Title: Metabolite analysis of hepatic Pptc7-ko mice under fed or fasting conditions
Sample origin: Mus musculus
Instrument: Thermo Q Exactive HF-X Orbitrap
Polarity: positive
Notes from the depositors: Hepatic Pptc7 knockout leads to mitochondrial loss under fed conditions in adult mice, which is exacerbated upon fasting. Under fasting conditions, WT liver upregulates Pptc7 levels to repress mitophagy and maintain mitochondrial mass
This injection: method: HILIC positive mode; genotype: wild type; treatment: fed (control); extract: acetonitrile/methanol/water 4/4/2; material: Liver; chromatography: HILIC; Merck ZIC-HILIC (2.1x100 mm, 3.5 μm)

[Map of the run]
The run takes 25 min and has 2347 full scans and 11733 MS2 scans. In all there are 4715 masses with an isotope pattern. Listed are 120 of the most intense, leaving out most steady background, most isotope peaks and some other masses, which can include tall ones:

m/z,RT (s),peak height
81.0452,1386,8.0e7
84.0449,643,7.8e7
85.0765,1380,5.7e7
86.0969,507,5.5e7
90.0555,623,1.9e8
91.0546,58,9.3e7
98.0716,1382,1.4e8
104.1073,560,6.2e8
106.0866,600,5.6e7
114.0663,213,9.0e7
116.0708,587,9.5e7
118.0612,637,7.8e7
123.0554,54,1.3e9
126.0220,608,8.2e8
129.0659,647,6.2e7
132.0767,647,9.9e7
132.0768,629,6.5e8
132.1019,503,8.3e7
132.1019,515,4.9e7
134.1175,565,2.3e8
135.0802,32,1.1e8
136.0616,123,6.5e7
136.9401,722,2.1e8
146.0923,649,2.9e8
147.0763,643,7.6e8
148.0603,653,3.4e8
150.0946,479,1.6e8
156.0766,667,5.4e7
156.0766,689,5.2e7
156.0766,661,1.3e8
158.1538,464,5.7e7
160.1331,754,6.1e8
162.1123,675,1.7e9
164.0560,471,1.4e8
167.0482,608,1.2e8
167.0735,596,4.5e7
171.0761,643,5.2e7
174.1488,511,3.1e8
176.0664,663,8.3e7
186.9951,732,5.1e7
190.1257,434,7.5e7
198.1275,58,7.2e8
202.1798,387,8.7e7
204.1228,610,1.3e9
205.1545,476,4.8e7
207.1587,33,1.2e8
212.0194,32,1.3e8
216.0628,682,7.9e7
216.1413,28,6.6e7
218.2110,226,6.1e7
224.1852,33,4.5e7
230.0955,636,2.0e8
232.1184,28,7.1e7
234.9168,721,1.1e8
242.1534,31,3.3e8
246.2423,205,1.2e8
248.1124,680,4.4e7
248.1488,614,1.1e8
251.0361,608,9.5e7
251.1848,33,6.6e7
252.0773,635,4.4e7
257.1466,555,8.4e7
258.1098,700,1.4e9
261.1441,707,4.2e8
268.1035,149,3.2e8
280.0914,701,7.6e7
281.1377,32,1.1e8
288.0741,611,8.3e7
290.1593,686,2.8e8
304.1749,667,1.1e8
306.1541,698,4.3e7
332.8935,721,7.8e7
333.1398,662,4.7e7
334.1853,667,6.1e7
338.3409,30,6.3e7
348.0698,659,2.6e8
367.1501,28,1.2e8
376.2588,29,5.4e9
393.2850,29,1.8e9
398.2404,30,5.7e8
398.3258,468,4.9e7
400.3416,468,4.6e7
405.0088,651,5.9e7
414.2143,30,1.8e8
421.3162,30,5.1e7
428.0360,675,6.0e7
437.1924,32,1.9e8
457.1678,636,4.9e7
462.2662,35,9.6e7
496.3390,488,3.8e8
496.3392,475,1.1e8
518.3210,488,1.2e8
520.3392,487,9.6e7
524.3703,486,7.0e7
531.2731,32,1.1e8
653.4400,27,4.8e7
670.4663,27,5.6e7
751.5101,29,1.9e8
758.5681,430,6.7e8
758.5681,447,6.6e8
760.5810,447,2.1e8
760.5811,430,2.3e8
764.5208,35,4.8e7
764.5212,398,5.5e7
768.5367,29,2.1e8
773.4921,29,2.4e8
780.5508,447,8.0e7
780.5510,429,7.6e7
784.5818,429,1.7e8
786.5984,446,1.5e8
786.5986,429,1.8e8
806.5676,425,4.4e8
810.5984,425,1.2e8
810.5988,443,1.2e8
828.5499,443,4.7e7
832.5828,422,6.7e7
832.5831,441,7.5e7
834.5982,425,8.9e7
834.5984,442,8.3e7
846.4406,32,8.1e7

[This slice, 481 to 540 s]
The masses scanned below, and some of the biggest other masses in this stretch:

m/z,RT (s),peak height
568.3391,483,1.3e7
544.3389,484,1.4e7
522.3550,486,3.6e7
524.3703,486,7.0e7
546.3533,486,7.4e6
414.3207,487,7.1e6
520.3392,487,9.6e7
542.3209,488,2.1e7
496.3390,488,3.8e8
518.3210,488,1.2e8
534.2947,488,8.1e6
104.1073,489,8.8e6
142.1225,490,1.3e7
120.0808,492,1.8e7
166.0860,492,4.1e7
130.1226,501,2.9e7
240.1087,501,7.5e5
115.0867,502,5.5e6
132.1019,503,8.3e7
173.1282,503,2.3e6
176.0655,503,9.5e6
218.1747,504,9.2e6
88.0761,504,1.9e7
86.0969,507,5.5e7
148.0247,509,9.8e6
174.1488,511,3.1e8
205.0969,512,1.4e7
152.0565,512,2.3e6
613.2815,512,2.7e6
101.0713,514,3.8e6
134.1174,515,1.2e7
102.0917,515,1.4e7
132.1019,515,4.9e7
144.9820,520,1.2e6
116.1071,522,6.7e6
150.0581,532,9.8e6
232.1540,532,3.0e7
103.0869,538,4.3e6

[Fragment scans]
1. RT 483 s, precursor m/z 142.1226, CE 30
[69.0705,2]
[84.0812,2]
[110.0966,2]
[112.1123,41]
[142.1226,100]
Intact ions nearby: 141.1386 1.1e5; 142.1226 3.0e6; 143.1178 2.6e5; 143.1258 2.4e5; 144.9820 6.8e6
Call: The ion is C8H16NO+.
Annotated peaks:
  142.1226 = precursor
  112.1123 = C7H14N+ (CH2O lost)
  110.0966 = C7H12N+ (CH4O lost)
  84.0812 = C5H10N+ (C3H6O lost)
  69.0705 = C5H9+ (C3H7NO lost)
Candidates for C8H16NO [M]+, with the chance of each:
  2-oxa-5-azoniaspiro[4.5]decane, C1CC[N+]2(CC1)CCOC2: 13%
  none of these: 87%

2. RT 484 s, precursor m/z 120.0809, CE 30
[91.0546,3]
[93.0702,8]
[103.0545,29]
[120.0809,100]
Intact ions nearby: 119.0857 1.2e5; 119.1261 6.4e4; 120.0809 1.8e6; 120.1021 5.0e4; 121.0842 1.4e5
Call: The ion is C8H10N+. Possibly formed in the source.
Annotated peaks:
  120.0809 = precursor
  103.0545 = C8H7+ (NH3 lost)
  93.0702 = C7H9+ (HCN lost)
  91.0546 = C7H7+ (CH3N lost)

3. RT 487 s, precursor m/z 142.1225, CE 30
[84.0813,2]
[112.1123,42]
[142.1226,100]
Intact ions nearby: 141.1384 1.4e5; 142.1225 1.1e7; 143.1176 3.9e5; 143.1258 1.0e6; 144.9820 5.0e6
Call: The ion is C8H16NO+.
Annotated peaks:
  142.1226 = precursor
  112.1123 = C7H14N+ (CH2O lost)
  84.0813 = C5H10N+ (C3H6O lost)

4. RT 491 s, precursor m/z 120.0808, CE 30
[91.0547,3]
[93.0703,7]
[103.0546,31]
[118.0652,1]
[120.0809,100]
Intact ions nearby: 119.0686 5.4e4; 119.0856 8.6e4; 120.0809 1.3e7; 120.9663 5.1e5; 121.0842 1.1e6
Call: The ion is C8H10N+. Possibly formed in the source.
Annotated peaks:
  120.0809 = precursor
  103.0546 = C8H7+ (NH3 lost)
  93.0703 = C7H9+ (HCN lost)
  91.0547 = C7H7+ (CH3N lost)

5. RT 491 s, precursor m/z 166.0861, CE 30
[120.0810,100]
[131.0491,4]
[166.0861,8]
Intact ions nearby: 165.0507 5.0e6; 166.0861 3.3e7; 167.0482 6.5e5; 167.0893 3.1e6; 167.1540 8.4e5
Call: Ion C9H12NO2+, likely [M+H]+ of C9H11NO2; structure open.
Annotated peaks:
  166.0861 = precursor
  131.0491 = C9H7O+ (H2O + NH3 lost)
  120.0810 = C8H10N+ (CH2O2 lost)
Candidates, with the chance of each:
  Cinnamic acid, O=C(O)C=Cc1ccccc1 as [M+NH4]+: 17%
  Phenylalanine, NC(Cc1ccccc1)C(=O)O as [M+H]+: 7%
  none of these: 76%

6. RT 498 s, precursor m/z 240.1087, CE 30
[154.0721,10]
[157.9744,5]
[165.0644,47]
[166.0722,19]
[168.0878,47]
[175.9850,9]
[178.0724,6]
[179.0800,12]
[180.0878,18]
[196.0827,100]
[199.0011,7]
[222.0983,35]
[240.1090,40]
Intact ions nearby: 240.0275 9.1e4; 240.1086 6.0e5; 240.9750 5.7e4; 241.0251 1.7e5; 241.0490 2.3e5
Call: Neutral formula C9H13N5O3 ([M+H]+); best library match Dihydrobiopterin, SMILES Nc1nc(=O)c2c([nH]1)NCC(C(O)C(C)O)=N2. Regioisomers cannot be ruled out by MS2.
Annotated peaks:
  240.1090 = precursor
  222.0983 = C9H12N5O2+ (H2O lost)
  196.0827 = C7H10N5O2+ (C2H4O lost)
  180.0878 = C7H10N5O+ (C2H4O2 lost)
  179.0800 = C7H9N5O+•
  178.0724 = C7H8N5O+ (C2H6O2 lost)
  168.0878 = C6H10N5O+ (C3H4O2 lost)
  166.0722 = C6H8N5O+ (piece *C1=Nc2c([nH]c(N)nc2=O)NC1)
  165.0644 = C6H7N5O+•
  154.0721 = C5H8N5O+ (C4H6O2 lost)

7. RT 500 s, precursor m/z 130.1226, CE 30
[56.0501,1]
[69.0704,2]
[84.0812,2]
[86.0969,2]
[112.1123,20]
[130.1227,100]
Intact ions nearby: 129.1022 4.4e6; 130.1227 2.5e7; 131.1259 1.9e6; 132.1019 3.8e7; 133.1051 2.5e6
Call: The ion is C7H16NO+.
Annotated peaks:
  130.1227 = precursor
  112.1123 = C7H14N+ (H2O lost)
  86.0969 = C5H12N+ (C2H4O lost)
  84.0812 = C5H10N+ (C2H6O lost)
  69.0704 = C5H9+ (C2H7NO lost)
  56.0501 = C3H6N+ (C4H10O lost)

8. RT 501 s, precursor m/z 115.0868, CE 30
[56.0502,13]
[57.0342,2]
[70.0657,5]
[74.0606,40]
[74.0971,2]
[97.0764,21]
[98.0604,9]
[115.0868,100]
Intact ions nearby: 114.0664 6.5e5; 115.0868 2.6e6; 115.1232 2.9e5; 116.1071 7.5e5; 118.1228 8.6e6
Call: The ion is C5H11N2O+.
Annotated peaks:
  115.0868 = precursor
  98.0604 = C5H8NO+ (NH3 lost)
  97.0764 = C5H9N2+ (H2O lost)
  74.0606 = C3H8NO+ (C2H3N lost)
  70.0657 = C4H8N+ (CH3NO lost)
  57.0342 = C3H5O+ (C2H6N2 lost)
  56.0502 = C3H6N+ (C2H5NO lost)

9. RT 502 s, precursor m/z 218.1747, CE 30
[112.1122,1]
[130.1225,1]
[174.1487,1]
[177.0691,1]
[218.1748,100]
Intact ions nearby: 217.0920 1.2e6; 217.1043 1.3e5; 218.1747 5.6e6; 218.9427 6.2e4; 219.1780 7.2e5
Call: The ion is C11H24NO3+.
Annotated peaks:
  218.1748 = precursor
  174.1487 = C9H20NO2+ (C2H4O lost)
  130.1225 = C7H16NO+ (C4H8O2 lost)
  112.1122 = C7H14N+

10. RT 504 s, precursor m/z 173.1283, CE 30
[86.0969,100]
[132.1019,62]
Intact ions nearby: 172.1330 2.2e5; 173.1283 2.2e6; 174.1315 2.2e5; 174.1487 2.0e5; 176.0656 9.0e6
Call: The ion is C8H17N2O2+. Likely class: Carboxylic acids and derivatives.
Annotated peaks:
  132.1019 = C6H14NO2+ (C2H3N lost)
  86.0969 = C5H12N+ (C3H5NO2 lost)

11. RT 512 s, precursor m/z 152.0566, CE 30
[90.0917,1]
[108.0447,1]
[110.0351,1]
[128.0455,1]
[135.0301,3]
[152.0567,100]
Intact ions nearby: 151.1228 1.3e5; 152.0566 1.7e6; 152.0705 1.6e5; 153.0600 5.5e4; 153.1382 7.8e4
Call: The ion is C5H6N5O+.
Annotated peaks:
  152.0567 = precursor
  135.0301 = C5H3N4O+ (NH3 lost)
  110.0351 = C4H4N3O+ (CH2N2 lost)

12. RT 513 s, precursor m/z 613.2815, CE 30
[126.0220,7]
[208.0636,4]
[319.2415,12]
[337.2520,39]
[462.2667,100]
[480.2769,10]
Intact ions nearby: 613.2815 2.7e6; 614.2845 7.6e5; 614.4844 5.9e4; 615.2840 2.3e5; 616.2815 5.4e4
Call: The ion is C26H49N2O10S2+.

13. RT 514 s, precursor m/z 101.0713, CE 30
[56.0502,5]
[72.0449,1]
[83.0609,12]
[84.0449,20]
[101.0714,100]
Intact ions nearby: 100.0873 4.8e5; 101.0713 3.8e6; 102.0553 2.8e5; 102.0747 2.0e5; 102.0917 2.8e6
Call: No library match. Formula: undetermined. Mass differences fit NH3 to 84.0449, H2O to 83.0609, CH3NO to 56.0502.

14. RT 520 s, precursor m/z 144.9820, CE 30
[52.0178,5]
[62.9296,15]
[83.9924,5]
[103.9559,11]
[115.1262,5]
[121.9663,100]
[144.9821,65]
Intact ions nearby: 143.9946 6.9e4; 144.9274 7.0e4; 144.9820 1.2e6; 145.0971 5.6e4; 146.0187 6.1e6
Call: Likely inorganic or metal-containing ion.

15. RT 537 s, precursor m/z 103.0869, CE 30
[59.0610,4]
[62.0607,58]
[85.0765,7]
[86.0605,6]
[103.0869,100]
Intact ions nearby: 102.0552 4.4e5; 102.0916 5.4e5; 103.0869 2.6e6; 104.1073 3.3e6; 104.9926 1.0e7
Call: The ion is C4H11N2O+.
Annotated peaks:
  103.0869 = precursor
  86.0605 = C4H8NO+ (NH3 lost)
  85.0765 = C4H9N2+ (H2O lost)
  62.0607 = C2H8NO+ (C2H3N lost)
  59.0610 = C2H7N2+ (C2H4O lost)

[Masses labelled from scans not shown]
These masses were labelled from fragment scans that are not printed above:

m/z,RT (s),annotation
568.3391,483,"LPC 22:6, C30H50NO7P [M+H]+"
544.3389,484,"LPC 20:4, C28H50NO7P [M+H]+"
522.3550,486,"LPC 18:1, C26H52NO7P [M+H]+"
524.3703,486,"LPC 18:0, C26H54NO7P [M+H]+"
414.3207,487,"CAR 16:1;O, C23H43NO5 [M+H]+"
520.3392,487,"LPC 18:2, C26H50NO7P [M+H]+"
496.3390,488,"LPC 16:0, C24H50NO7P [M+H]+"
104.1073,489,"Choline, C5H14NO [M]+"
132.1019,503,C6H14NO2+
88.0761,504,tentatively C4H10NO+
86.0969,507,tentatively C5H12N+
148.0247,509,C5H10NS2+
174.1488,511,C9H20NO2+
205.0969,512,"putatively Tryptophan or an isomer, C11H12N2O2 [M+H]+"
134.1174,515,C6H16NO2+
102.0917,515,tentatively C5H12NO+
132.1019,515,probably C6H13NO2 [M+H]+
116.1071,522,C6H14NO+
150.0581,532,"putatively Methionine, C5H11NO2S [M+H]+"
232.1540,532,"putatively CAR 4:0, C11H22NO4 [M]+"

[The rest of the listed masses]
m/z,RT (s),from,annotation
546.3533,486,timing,probably [M+Na]+ of the molecule that gives 524.3703 (LPC 18:0)
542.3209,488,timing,probably [M+Na]+ of the molecule that gives 520.3392 (LPC 18:2)
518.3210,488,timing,probably [M+Na]+ of the molecule that gives 496.3390 (LPC 16:0)
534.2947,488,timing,probably [M+K]+ of the molecule that gives 496.3390 (LPC 16:0)
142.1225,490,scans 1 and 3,C8H16NO+
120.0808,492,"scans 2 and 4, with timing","C8H10N+, probably an in-source fragment of the molecule that gives 166.0860 (C9H11NO2)"
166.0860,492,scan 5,probably C9H11NO2 [M+H]+
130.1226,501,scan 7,C7H16NO+
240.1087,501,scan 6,"putatively Dihydrobiopterin, C9H13N5O3 [M+H]+"
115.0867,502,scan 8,C5H11N2O+
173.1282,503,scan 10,C8H17N2O2+
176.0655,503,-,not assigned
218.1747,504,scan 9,C11H24NO3+
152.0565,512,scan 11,C5H6N5O+
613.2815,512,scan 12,probably C26H49N2O10S2+
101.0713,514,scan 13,not assigned
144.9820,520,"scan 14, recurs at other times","probably an inorganic or metal-containing ion (perhaps background, or a peak's tail)"
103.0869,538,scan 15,C4H11N2O+

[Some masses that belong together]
- At 486 s, 2 masses probably come from one molecule, LPC 18:0 (C26H54NO7P): 524.3703 [M+H]+ and 546.3533 [M+Na]+.
- At 487 s, 2 masses probably come from one molecule, LPC 18:2 (C26H50NO7P): 520.3392 [M+H]+ and 542.3209 [M+Na]+.
- At 488 s, 3 masses probably come from one molecule, LPC 16:0 (C24H50NO7P): 496.3390 [M+H]+, 518.3210 [M+Na]+ and 534.2947 [M+K]+.
- At 492 s, 2 masses probably come from one molecule, C9H11NO2: 166.0860 [M+H]+ and 120.0808 fragment.